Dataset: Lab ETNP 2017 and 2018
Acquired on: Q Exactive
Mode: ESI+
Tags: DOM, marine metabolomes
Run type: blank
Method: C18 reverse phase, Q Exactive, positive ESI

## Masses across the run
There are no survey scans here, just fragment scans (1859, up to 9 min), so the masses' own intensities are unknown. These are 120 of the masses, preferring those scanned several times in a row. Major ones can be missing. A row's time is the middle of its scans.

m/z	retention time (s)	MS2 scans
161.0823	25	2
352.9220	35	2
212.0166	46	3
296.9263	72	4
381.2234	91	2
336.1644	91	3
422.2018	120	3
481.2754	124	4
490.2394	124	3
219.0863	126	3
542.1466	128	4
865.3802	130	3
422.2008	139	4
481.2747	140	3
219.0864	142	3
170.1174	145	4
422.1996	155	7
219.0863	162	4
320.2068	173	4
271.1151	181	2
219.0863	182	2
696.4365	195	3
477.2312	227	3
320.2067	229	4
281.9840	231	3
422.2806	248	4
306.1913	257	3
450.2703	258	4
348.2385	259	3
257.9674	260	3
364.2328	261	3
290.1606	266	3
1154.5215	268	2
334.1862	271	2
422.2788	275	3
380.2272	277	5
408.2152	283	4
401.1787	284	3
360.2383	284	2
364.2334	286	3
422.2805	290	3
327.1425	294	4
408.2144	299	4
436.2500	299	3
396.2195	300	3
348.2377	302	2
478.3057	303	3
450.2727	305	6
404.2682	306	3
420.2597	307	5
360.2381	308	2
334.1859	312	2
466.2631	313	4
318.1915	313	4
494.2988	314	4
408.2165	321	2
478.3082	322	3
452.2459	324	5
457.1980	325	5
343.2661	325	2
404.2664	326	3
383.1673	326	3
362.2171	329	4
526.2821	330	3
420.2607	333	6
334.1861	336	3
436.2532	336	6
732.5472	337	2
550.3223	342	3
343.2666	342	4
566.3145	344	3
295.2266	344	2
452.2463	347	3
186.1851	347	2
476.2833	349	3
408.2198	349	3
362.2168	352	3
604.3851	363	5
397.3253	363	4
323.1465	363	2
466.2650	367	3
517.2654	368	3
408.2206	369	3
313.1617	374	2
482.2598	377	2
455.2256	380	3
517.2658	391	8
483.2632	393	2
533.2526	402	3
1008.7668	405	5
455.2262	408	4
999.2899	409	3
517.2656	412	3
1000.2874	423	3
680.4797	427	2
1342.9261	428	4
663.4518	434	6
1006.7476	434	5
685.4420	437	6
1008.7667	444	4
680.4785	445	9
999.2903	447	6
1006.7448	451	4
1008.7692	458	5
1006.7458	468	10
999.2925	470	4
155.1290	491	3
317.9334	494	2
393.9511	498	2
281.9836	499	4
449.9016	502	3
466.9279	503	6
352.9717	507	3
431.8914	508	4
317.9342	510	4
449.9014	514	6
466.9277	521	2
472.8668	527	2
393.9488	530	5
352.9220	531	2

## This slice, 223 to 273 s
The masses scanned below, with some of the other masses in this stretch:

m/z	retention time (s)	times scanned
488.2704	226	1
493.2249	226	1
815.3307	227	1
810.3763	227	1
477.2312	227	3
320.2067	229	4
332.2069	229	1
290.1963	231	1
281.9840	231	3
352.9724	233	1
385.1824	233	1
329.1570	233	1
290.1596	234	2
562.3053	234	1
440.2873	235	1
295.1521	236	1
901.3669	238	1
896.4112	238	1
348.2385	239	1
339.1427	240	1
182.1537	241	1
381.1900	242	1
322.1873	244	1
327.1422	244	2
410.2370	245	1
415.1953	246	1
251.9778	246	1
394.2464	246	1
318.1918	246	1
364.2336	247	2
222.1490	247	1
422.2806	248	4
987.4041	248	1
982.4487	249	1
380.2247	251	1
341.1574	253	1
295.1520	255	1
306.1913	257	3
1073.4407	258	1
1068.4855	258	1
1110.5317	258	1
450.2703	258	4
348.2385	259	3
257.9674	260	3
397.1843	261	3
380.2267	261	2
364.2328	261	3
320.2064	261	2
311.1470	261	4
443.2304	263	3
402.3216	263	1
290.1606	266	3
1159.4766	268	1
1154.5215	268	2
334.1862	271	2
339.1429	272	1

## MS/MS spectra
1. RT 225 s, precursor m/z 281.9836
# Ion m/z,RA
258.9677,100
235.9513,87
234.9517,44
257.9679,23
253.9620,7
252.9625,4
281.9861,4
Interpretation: Reads as inorganic or metal-containing ion. Confidence 0.80.

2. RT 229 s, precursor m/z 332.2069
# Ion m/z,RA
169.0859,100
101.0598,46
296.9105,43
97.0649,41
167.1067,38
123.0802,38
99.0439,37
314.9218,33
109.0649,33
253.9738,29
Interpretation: Likely formula C16H26O6 ([M+NH4]+, ion C16H30NO6+). A better scan would help confirm this. Confidence 0.74.
Annotated peaks:
97.0649 C6H9O+
99.0439 C5H7O2+
101.0598 C5H9O2+
109.0649 C7H9O+
167.1067 C10H15O2+
169.0859 C9H13O3+

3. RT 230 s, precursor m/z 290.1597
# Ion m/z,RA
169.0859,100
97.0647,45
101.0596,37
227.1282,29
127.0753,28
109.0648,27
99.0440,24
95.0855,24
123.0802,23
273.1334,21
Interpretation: Ion formula C13H24NO6+; adduct and structure open. Confidence 0.98.
Annotated peaks:
95.0855 C7H11+
97.0647 C6H9O+
99.0440 C5H7O2+
101.0596 C5H9O2+
109.0648 C7H9O+
127.0753 C7H11O2+
169.0859 C9H13O3+
227.1282 C12H19O4+ (loss of CH5NO2)
273.1334 C13H21O6+ (loss of NH3)

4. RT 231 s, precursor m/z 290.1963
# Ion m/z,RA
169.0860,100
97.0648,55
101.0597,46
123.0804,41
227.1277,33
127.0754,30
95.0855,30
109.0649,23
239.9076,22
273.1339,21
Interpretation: Likely formula C14H24O5 ([M+NH4]+, ion C14H28NO5+). Confidence 0.88.
Annotated peaks:
95.0855 C7H11+
97.0648 C6H9O+
101.0597 C5H9O2+
109.0649 C7H9O+
127.0754 C7H11O2+
227.1277 C12H19O4+

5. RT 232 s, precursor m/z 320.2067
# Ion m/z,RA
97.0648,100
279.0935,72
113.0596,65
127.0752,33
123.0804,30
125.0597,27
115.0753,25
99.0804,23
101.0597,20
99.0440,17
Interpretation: Ion formula C15H30NO6+; adduct and structure open. Another ion of the same compound would help confirm this. Confidence 0.98.
Annotated peaks:
97.0648 C6H9O+
99.0440 C5H7O2+
99.0804 C6H11O+
101.0597 C5H9O2+
113.0596 C6H9O2+
115.0753 C6H11O2+
125.0597 C7H9O2+
127.0752 C7H11O2+

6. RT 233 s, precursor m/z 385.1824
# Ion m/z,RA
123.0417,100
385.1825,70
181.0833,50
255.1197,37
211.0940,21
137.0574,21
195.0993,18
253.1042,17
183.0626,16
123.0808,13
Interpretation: Ion formula probably C17H30NaO8+. Confidence 0.60.
Annotated peaks:
123.0417 C5H8NaO2+
137.0574 C6H10NaO2+
181.0833 C8H14NaO3+
183.0626 C7H12NaO4+
195.0993 C9H16NaO3+
211.0940 C9H16NaO4+
253.1042 C11H18NaO5+
255.1197 C11H20NaO5+
385.1825 precursor

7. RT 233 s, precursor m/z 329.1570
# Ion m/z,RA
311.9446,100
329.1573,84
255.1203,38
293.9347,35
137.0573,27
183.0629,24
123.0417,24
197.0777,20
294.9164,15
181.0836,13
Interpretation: Ion formula probably C14H26NaO7+. A better scan would help confirm this.

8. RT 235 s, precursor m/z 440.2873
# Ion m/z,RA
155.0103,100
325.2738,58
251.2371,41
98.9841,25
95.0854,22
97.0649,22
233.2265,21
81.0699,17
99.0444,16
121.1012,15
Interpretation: Low-mass fragments fit 121.1012 C9H13+, 99.0444 C5H7O2+, 97.0649 C6H9O+, 95.0854 C7H11+, 81.0699 C6H9+.

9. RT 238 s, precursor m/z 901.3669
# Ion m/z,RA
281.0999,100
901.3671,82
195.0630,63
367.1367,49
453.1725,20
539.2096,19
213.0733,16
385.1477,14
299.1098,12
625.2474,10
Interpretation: [M+Na]+ of C40H62O21; a weak lead is CC(O)CC(=O)OC(C)CC(=O)OC(C)CC(=O)OC(C)CC(=O)OC(C)CC(=O)OC(C)CC(=O)OC(C)CC(=O)OC(C)CC(=O)OC(C)CC(=O)OC(C)CC(=O)O or something close to it. Confidence 0.52.
Ranked candidates for C40H62O21 [M+Na]+:
0.45 CC(O)CC(=O)OC(C)CC(=O)OC(C)CC(=O)OC(C)CC(=O)OC(C)CC(=O)OC(C)CC(=O)OC(C)CC(=O)OC(C)CC(=O)OC(C)CC(=O)OC(C)CC(=O)O
0.55 other
Annotated peaks:
195.0630 C8H12NaO4+
213.0733 C8H14NaO5+
281.0999 C12H18NaO6+
299.1098 C12H20NaO7+
367.1367 C16H24NaO8+
385.1477 C16H26NaO9+
453.1725 C20H30NaO10+
539.2096 C24H36NaO12+
901.3671 precursor

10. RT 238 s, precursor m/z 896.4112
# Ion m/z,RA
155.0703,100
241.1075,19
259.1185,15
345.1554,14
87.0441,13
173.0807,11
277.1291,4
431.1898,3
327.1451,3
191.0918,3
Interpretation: Comes out with scan 9, and the two masses fit one molecule, C40H62O21, as [M+Na]+ there and [M+NH4]+ here. The ion is then C40H66NO21+.
Ranked candidates for C40H62O21 [M+NH4]+:
0.55 CC(O)CC(=O)OC(C)CC(=O)OC(C)CC(=O)OC(C)CC(=O)OC(C)CC(=O)OC(C)CC(=O)OC(C)CC(=O)OC(C)CC(=O)OC(C)CC(=O)OC(C)CC(=O)O
0.45 other
Annotated peaks:
87.0441 C4H7O2+
155.0703 C8H11O3+
173.0807 C8H13O4+
241.1075 C12H17O5+
259.1185 C12H19O6+
345.1554 C16H25O8+

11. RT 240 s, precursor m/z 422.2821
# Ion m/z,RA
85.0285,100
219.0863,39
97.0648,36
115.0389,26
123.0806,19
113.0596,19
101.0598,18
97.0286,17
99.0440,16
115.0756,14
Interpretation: Low-mass fragments fit 115.0756 C6H11O2+, 115.0389 C5H7O3+, 113.0596 C6H9O2+, 101.0598 C5H9O2+, 99.0440 C5H7O2+, 97.0648 C6H9O+, 97.0286 C5H5O2+, 85.0285 C4H5O2+.

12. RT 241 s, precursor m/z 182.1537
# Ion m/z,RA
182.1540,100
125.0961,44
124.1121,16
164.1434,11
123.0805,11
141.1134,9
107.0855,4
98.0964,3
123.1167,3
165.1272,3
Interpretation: Ion formula C11H20NO+; adduct and structure open. Confidence 0.99.
Annotated peaks:
98.0964 C6H12N+ (loss of C5H8O)
107.0855 C8H11+ (loss of C3H9NO)
123.1167 C9H15+ (loss of C2H5NO)
124.1121 C8H14N+ (loss of C3H6O)
125.0961 C8H13O+ (loss of C3H7N)
164.1434 C11H18N+ (loss of H2O)
165.1272 C11H17O+ (loss of NH3)
182.1540 precursor

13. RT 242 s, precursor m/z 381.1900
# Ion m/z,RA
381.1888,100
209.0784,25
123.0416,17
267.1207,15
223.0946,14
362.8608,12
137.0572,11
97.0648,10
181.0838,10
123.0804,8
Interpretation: Likely formula C18H30O7 ([M+Na]+, ion C18H30NaO7+). Confidence 0.93.
Annotated peaks:
97.0648 C6H9O+
123.0416 C5H8NaO2+
137.0572 C6H10NaO2+
181.0838 C8H14NaO3+
209.0784 C9H14NaO4+
223.0946 C10H16NaO4+
267.1207 C12H20NaO5+
381.1888 precursor

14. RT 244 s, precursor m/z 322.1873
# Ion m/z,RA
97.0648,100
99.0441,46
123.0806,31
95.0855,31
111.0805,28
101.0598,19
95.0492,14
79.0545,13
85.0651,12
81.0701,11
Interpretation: Likely formula C14H24O7 ([M+NH4]+, ion C14H28NO7+). Confidence 0.76.
Annotated peaks:
79.0545 C6H7+
81.0701 C6H9+
85.0651 C5H9O+
95.0492 C6H7O+
95.0855 C7H11+
97.0648 C6H9O+
99.0441 C5H7O2+
101.0598 C5H9O2+
111.0805 C7H11O+

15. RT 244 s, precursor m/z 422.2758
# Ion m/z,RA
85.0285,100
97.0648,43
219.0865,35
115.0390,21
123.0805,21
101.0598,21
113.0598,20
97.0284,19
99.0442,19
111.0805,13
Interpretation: Low-mass fragments fit 115.0390 C5H7O3+, 113.0598 C6H9O2+, 111.0805 C7H11O+, 101.0598 C5H9O2+, 99.0442 C5H7O2+, 97.0648 C6H9O+, 97.0284 C5H5O2+, 85.0285 C4H5O2+.

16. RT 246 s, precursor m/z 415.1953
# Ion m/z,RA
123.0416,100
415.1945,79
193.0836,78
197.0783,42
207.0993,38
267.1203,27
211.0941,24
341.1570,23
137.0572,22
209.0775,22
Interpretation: Likely formula C18H32O9 ([M+Na]+, ion C18H32NaO9+). Confidence 0.72.
Annotated peaks:
123.0416 C5H8NaO2+
137.0572 C6H10NaO2+
193.0836 C9H14NaO3+
197.0783 C8H14NaO4+
207.0993 C10H16NaO3+
211.0941 C9H16NaO4+
267.1203 C12H20NaO5+
341.1570 C15H26NaO7+ (loss of C3H6O2)
415.1945 precursor

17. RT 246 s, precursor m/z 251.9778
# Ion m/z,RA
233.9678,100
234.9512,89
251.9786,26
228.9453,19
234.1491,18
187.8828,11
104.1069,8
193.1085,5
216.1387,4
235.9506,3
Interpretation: Reads as inorganic or metal-containing ion. Confidence 0.80.

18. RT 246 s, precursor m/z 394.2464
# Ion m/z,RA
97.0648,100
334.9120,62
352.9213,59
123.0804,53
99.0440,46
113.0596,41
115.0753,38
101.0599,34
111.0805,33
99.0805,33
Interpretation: Low-mass fragments fit 115.0753 C6H11O2+, 113.0596 C6H9O2+, 111.0805 C7H11O+, 101.0599 C5H9O2+, 99.0805 C6H11O+, 99.0440 C5H7O2+, 97.0648 C6H9O+.

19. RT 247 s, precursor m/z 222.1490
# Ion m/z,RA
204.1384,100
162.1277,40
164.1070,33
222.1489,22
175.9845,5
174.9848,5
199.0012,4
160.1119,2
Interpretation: Ion formula C13H20NO2+; adduct and structure open. Confidence 1.00.
Annotated peaks:
162.1277 C11H16N+ (loss of C2H4O2)
164.1070 C10H14NO+ (loss of C3H6O)
204.1384 C13H18NO+ (loss of H2O)
222.1489 precursor

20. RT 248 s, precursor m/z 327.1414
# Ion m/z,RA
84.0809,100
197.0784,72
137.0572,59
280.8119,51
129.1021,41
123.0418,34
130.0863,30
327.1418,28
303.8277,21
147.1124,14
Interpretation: Comes out with scan 14, and together they fit one molecule, C14H24O7, as [M+NH4]+ there and [M+Na]+ here. Going by this scan only: Low-mass fragments fit 147.1124 C6H15N2O2+, 130.0863 C6H12NO2+, 129.1021 C6H13N2O+, 84.0809 C5H10N+. Commonly read as 84.0809 (lysine or pipecolate immonium), though other structures fit. Tentative formulas, best first: C12H19N6O5+ 0.10.

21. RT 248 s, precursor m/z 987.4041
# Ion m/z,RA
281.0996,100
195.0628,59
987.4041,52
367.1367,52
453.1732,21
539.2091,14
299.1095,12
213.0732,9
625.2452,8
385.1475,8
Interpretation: Likely formula C44H68O23 ([M+Na]+, ion C44H68NaO23+). Confidence 0.95.
Ranked candidates for C44H68O23 [M+Na]+:
0.22 CC(O)CC(=O)OC(C)CC(=O)OC(C)CC(=O)OC(C)CC(=O)OC(C)CC(=O)OC(C)CC(=O)OC(C)CC(=O)OC(C)CC(=O)OC(C)CC(=O)OC(C)CC(=O)OC(C)CC(=O)O (in silico)
0.78 other
Annotated peaks:
195.0628 C8H12NaO4+
213.0732 C8H14NaO5+
281.0996 C12H18NaO6+
299.1095 C12H20NaO7+
367.1367 C16H24NaO8+
385.1475 C16H26NaO9+
453.1732 C20H30NaO10+
625.2452 C28H42NaO14+
987.4041 precursor

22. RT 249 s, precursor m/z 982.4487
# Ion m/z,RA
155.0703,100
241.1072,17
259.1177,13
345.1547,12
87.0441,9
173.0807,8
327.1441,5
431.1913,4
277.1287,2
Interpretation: Comes out with scan 21, and the two masses fit one molecule, C44H68O23, as [M+Na]+ there and [M+NH4]+ here. The ion is then C44H72NO23+.
Ranked candidates for C44H68O23 [M+NH4]+:
0.20 CC(O)CC(=O)OC(C)CC(=O)OC(C)CC(=O)OC(C)CC(=O)OC(C)CC(=O)OC(C)CC(=O)OC(C)CC(=O)OC(C)CC(=O)OC(C)CC(=O)OC(C)CC(=O)OC(C)CC(=O)O (in silico)
0.80 other
Annotated peaks:
87.0441 C4H7O2+
155.0703 C8H11O3+
173.0807 C8H13O4+
241.1072 C12H17O5+
259.1177 C12H19O6+
327.1441 C16H23O7+
345.1547 C16H25O8+
431.1913 C20H31O10+

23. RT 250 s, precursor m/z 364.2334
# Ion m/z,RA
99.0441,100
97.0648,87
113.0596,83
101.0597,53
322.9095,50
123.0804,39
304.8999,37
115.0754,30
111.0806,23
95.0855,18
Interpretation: Likely formula C17H30O7 ([M+NH4]+, ion C17H34NO7+). Confidence 0.90.
Annotated peaks:
95.0855 C7H11+
97.0648 C6H9O+
99.0441 C5H7O2+
101.0597 C5H9O2+
111.0806 C7H11O+
113.0596 C6H9O2+
115.0754 C6H11O2+

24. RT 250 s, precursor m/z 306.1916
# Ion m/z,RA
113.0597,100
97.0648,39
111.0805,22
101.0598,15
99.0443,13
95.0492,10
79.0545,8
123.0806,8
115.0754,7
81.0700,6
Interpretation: Likely formula C14H24O6 ([M+NH4]+, ion C14H28NO6+). Confidence 0.94.
Annotated peaks:
79.0545 C6H7+
81.0700 C6H9+
95.0492 C6H7O+
97.0648 C6H9O+
99.0443 C5H7O2+
101.0598 C5H9O2+
111.0805 C7H11O+
113.0597 C6H9O2+
115.0754 C6H11O2+

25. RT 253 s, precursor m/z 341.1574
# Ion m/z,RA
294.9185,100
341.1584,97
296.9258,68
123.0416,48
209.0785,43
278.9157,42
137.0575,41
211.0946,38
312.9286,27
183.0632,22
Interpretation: Ion formula probably C15H26NaO7+. A better scan would help confirm this.

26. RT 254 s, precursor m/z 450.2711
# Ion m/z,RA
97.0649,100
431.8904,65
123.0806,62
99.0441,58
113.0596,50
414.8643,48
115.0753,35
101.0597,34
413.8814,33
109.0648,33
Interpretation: Likely formula C21H36O9 ([M+NH4]+, ion C21H40NO9+). Confidence 0.92.
Annotated peaks:
97.0649 C6H9O+
99.0441 C5H7O2+
101.0597 C5H9O2+
109.0648 C7H9O+
113.0596 C6H9O2+
115.0753 C6H11O2+

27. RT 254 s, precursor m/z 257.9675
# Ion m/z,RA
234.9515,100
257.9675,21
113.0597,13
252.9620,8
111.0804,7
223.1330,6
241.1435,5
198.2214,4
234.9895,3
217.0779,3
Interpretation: Unassigned.

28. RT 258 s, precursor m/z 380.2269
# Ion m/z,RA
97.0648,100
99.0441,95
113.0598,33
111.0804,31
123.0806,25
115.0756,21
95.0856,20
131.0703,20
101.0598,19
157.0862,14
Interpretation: Likely formula C17H30O8 ([M+NH4]+, ion C17H34NO8+). Confidence 0.91.
Annotated peaks:
95.0856 C7H11+
97.0648 C6H9O+
99.0441 C5H7O2+
101.0598 C5H9O2+
111.0804 C7H11O+
113.0598 C6H9O2+
115.0756 C6H11O2+
131.0703 C6H11O3+
157.0862 C8H13O3+

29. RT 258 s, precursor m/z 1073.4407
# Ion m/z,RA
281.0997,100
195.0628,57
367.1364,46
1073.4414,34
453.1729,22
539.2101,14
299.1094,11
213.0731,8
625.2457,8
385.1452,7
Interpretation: Likely formula C48H74O25 ([M+Na]+, ion C48H74NaO25+). Confidence 0.92.
Ranked candidates for C48H74O25 [M+Na]+:
0.22 CC(O)CC(=O)OC(C)CC(=O)OC(C)CC(=O)OC(C)CC(=O)OC(C)CC(=O)OC(C)CC(=O)OC(C)CC(=O)OC(C)CC(=O)OC(C)CC(=O)OC(C)CC(=O)OC(C)CC(=O)OC(C)CC(=O)O (in silico)
0.78 other
Annotated peaks:
195.0628 C8H12NaO4+
213.0731 C8H14NaO5+
281.0997 C12H18NaO6+
299.1094 C12H20NaO7+
367.1364 C16H24NaO8+
385.1452 C25H21O4+
453.1729 C20H30NaO10+
625.2457 C28H42NaO14+
1073.4414 precursor

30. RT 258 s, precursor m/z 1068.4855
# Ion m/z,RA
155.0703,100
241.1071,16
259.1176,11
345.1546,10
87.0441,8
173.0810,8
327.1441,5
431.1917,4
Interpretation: Comes out with scan 29, and together they fit one molecule, C48H74O25, as [M+Na]+ there and [M+NH4]+ here. That would make the ion C48H78NO25+.
Ranked candidates for C48H74O25 [M+NH4]+:
0.21 CC(O)CC(=O)OC(C)CC(=O)OC(C)CC(=O)OC(C)CC(=O)OC(C)CC(=O)OC(C)CC(=O)OC(C)CC(=O)OC(C)CC(=O)OC(C)CC(=O)OC(C)CC(=O)OC(C)CC(=O)OC(C)CC(=O)O (in silico)
0.79 other
Annotated peaks:
87.0441 C4H7O2+
155.0703 C8H11O3+
173.0810 C8H13O4+
241.1071 C12H17O5+
259.1176 C12H19O6+
327.1441 C16H23O7+
345.1546 C16H25O8+

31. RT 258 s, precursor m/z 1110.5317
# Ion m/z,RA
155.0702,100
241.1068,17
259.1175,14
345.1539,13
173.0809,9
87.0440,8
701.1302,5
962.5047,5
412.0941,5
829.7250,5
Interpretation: Low-mass fragments fit 155.0702 C8H11O3+, 87.0440 C4H7O2+.

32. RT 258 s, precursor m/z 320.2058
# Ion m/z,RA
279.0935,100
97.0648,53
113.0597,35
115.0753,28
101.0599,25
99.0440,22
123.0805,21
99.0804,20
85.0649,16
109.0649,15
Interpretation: Low-mass fragments fit 115.0753 C6H11O2+, 113.0597 C6H9O2+, 109.0649 C7H9O+, 101.0599 C5H9O2+, 99.0804 C6H11O+, 99.0440 C5H7O2+, 97.0648 C6H9O+, 85.0649 C5H9O+.

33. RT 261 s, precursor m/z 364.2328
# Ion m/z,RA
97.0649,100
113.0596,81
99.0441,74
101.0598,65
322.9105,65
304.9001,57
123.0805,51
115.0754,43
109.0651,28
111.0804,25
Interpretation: Likely formula C17H30O7 ([M+NH4]+, ion C17H34NO7+). Confidence 0.90.
Annotated peaks:
97.0649 C6H9O+
99.0441 C5H7O2+
101.0598 C5H9O2+
109.0651 C7H9O+
111.0804 C7H11O+
113.0596 C6H9O2+
115.0754 C6H11O2+

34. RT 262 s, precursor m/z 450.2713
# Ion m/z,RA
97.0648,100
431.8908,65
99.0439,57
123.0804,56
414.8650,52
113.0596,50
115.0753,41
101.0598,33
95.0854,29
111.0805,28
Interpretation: Likely formula C21H36O9 ([M+NH4]+, ion C21H40NO9+). Confidence 0.93.
Annotated peaks:
95.0854 C7H11+
97.0648 C6H9O+
99.0439 C5H7O2+
101.0598 C5H9O2+
111.0805 C7H11O+
113.0596 C6H9O2+
115.0753 C6H11O2+

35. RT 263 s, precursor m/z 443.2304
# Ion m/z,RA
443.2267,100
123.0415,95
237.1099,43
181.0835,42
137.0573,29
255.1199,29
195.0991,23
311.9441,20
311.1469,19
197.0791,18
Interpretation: No confident match or formula.

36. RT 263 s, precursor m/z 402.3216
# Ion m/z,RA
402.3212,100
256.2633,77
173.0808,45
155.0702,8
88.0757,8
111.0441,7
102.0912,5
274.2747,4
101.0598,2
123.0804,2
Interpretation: Likely formula C22H43NO5 ([M+H]+, ion C22H44NO5+). Confidence 0.82.
Ranked candidates for C22H43NO5 [M+H]+:
0.16 CCCCCCCCCCCCN(CCO)CCOC(=O)CCCCC(=O)O (in silico)
0.84 other
Annotated peaks:
88.0757 C4H10NO+
102.0912 C5H12NO+
111.0441 C6H7O2+
155.0702 C8H11O3+
173.0808 C8H13O4+
256.2633 C16H34NO+
274.2747 C16H36NO2+
402.3212 precursor

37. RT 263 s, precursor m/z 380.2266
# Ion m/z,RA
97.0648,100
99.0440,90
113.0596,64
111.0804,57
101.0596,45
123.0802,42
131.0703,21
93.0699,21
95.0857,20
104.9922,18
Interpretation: Likely formula C17H30O8 ([M+NH4]+, ion C17H34NO8+). Confidence 0.92.
Annotated peaks:
93.0699 C7H9+
95.0857 C7H11+
97.0648 C6H9O+
99.0440 C5H7O2+
101.0596 C5H9O2+
111.0804 C7H11O+
113.0596 C6H9O2+
131.0703 C6H11O3+

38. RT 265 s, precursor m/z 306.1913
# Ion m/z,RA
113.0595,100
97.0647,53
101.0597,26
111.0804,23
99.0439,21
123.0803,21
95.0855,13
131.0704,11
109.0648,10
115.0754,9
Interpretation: Likely formula C14H24O6 ([M+NH4]+, ion C14H28NO6+). Confidence 0.92.
Annotated peaks:
95.0855 C7H11+
97.0647 C6H9O+
99.0439 C5H7O2+
101.0597 C5H9O2+
109.0648 C7H9O+
111.0804 C7H11O+
113.0595 C6H9O2+
115.0754 C6H11O2+
131.0704 C6H11O3+

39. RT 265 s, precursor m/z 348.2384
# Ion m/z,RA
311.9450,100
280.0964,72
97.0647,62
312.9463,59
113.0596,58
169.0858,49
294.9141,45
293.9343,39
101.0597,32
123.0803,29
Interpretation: Low-mass fragments fit 113.0596 C6H9O2+, 101.0597 C5H9O2+, 97.0647 C6H9O+.

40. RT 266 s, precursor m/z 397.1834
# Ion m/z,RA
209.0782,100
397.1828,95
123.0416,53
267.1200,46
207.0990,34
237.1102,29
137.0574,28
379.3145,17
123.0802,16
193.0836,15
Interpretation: Likely formula C18H30O8 ([M+Na]+, ion C18H30NaO8+). Confidence 0.87.
Annotated peaks:
123.0416 C5H8NaO2+
137.0574 C6H10NaO2+
193.0836 C9H14NaO3+
207.0990 C10H16NaO3+
209.0782 C9H14NaO4+
237.1102 C11H18NaO4+
267.1200 C12H20NaO5+
397.1828 precursor

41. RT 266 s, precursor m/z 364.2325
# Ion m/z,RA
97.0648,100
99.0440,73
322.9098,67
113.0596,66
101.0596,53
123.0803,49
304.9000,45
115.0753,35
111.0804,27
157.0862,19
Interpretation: Likely formula C17H30O7 ([M+NH4]+, ion C17H34NO7+). Confidence 0.93.
Annotated peaks:
97.0648 C6H9O+
99.0440 C5H7O2+
101.0596 C5H9O2+
111.0804 C7H11O+
113.0596 C6H9O2+
115.0753 C6H11O2+
157.0862 C8H13O3+

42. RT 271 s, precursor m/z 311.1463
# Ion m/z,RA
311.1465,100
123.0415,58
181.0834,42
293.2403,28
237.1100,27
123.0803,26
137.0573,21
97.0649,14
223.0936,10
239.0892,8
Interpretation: Likely formula C14H24O6 ([M+Na]+, ion C14H24NaO6+). Confidence 0.82.
Annotated peaks:
97.0649 C6H9O+
123.0415 C5H8NaO2+
137.0573 C6H10NaO2+
181.0834 C8H14NaO3+
223.0936 C10H16NaO4+ (loss of C4H8O2)
237.1100 C11H18NaO4+ (loss of C3H6O2)
239.0892 C10H16NaO5+ (loss of C4H8O)
311.1465 precursor

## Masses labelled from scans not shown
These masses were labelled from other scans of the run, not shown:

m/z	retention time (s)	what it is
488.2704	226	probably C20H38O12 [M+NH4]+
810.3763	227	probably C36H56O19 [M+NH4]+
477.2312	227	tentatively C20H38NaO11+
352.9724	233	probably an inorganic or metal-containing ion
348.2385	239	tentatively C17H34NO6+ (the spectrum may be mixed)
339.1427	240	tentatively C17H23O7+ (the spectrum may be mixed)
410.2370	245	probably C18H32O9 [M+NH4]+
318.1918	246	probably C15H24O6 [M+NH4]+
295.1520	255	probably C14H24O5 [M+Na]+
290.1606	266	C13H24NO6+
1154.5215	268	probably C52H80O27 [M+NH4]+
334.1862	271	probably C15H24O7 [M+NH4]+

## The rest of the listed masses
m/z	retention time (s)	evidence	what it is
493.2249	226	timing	probably [M+Na]+ of the molecule that gives 488.2704 (C20H38O12)
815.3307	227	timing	probably [M+Na]+ of the molecule that gives 810.3763 (C36H56O19)
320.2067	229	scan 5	probably C15H30NO6+
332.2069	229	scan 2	probably C16H26O6 [M+NH4]+
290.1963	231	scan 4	probably C14H24O5 [M+NH4]+
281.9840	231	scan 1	probably an inorganic or metal-containing ion
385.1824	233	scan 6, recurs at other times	tentatively C17H30NaO8+ (perhaps background, or a peak's tail)
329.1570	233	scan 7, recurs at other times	tentatively C14H26NaO7+ (perhaps background, or a peak's tail)
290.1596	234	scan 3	C13H24NO6+
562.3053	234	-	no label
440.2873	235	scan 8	no label
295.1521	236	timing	probably [M+Na]+ of the molecule that gives 290.1963 (C14H24O5)
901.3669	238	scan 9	tentatively CC(O)CC(=O)OC(C)CC(=O)OC(C)CC(=O)OC(C)CC(=O)OC(C)CC(=O)OC(C)CC(=O)OC(C)CC(=O)OC(C)CC(=O)OC(C)CC(=O)OC(C)CC(=O)O or an isomer, C40H62O21 [M+Na]+
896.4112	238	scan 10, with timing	probably [M+NH4]+ of the molecule that gives 901.3669 (C40H62O21)
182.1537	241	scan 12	C11H20NO+
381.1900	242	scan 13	probably C18H30O7 [M+Na]+
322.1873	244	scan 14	probably C14H24O7 [M+NH4]+
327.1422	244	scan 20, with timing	probably [M+Na]+ of the molecule that gives 322.1873 (C14H24O7)
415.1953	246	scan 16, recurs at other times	probably C18H32O9 [M+Na]+ (perhaps background, or a peak's tail)
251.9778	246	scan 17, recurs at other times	probably an inorganic or metal-containing ion (perhaps background, or a peak's tail)
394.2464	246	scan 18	no label
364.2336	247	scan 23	probably C17H30O7 [M+NH4]+
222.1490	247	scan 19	C13H20NO2+
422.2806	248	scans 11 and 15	no label
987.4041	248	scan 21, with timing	probably [M+Na]+ of the molecule that gives 982.4487 (C44H68O23)
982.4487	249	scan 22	probably C44H68O23 [M+NH4]+
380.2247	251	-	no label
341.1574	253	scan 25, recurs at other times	tentatively C15H26NaO7+ (perhaps background, or a peak's tail)
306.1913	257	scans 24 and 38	probably C14H24O6 [M+NH4]+
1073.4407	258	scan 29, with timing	probably [M+Na]+ of the molecule that gives 1068.4855 (C48H74O25)
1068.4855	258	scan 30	probably C48H74O25 [M+NH4]+
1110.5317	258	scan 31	no label
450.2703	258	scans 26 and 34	probably C21H36O9 [M+NH4]+
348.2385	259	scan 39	no label
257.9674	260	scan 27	no label
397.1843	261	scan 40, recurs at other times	probably C18H30O8 [M+Na]+ (perhaps background, or a peak's tail)
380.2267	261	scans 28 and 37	probably C17H30O8 [M+NH4]+
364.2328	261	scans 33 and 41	probably C17H30O7 [M+NH4]+
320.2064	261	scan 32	no label
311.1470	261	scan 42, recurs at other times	probably C14H24O6 [M+Na]+ (perhaps background, or a peak's tail)
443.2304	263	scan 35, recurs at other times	no label (perhaps background, or a peak's tail)
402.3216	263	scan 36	probably C22H43NO5 [M+H]+
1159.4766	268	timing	probably [M+Na]+ of the molecule that gives 1154.5215 (C52H80O27)
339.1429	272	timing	probably [M+Na]+ of the molecule that gives 334.1862 (C15H24O7)

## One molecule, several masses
- At 226 s, 2 masses probably come from one molecule, C20H38O12: 488.2704 [M+NH4]+ and 493.2249 [M+Na]+.
- At 227 s, 2 masses probably come from one molecule, C36H56O19: 810.3763 [M+NH4]+ and 815.3307 [M+Na]+.
- At 231 s, 2 masses probably come from one molecule, C14H24O5: 290.1963 [M+NH4]+ and 295.1521 [M+Na]+.
- At 238 s, 2 masses probably come from one molecule, tentatively CC(O)CC(=O)OC(C)CC(=O)OC(C)CC(=O)OC(C)CC(=O)OC(C)CC(=O)OC(C)CC(=O)OC(C)CC(=O)OC(C)CC(=O)OC(C)CC(=O)OC(C)CC(=O)O or an isomer (C40H62O21): 901.3669 [M+Na]+ and 896.4112 [M+NH4]+.
- At 244 s, 2 masses probably come from one molecule, C14H24O7: 322.1873 [M+NH4]+ and 327.1422 [M+Na]+.
- At 249 s, 2 masses probably come from one molecule, C44H68O23: 982.4487 [M+NH4]+ and 987.4041 [M+Na]+.
- At 258 s, 2 masses probably come from one molecule, C48H74O25: 1068.4855 [M+NH4]+ and 1073.4407 [M+Na]+.
- At 268 s, 2 masses probably come from one molecule, C52H80O27: 1154.5215 [M+NH4]+ and 1159.4766 [M+Na]+.
- At 271 s, 2 masses probably come from one molecule, C15H24O7: 334.1862 [M+NH4]+ and 339.1429 [M+Na]+.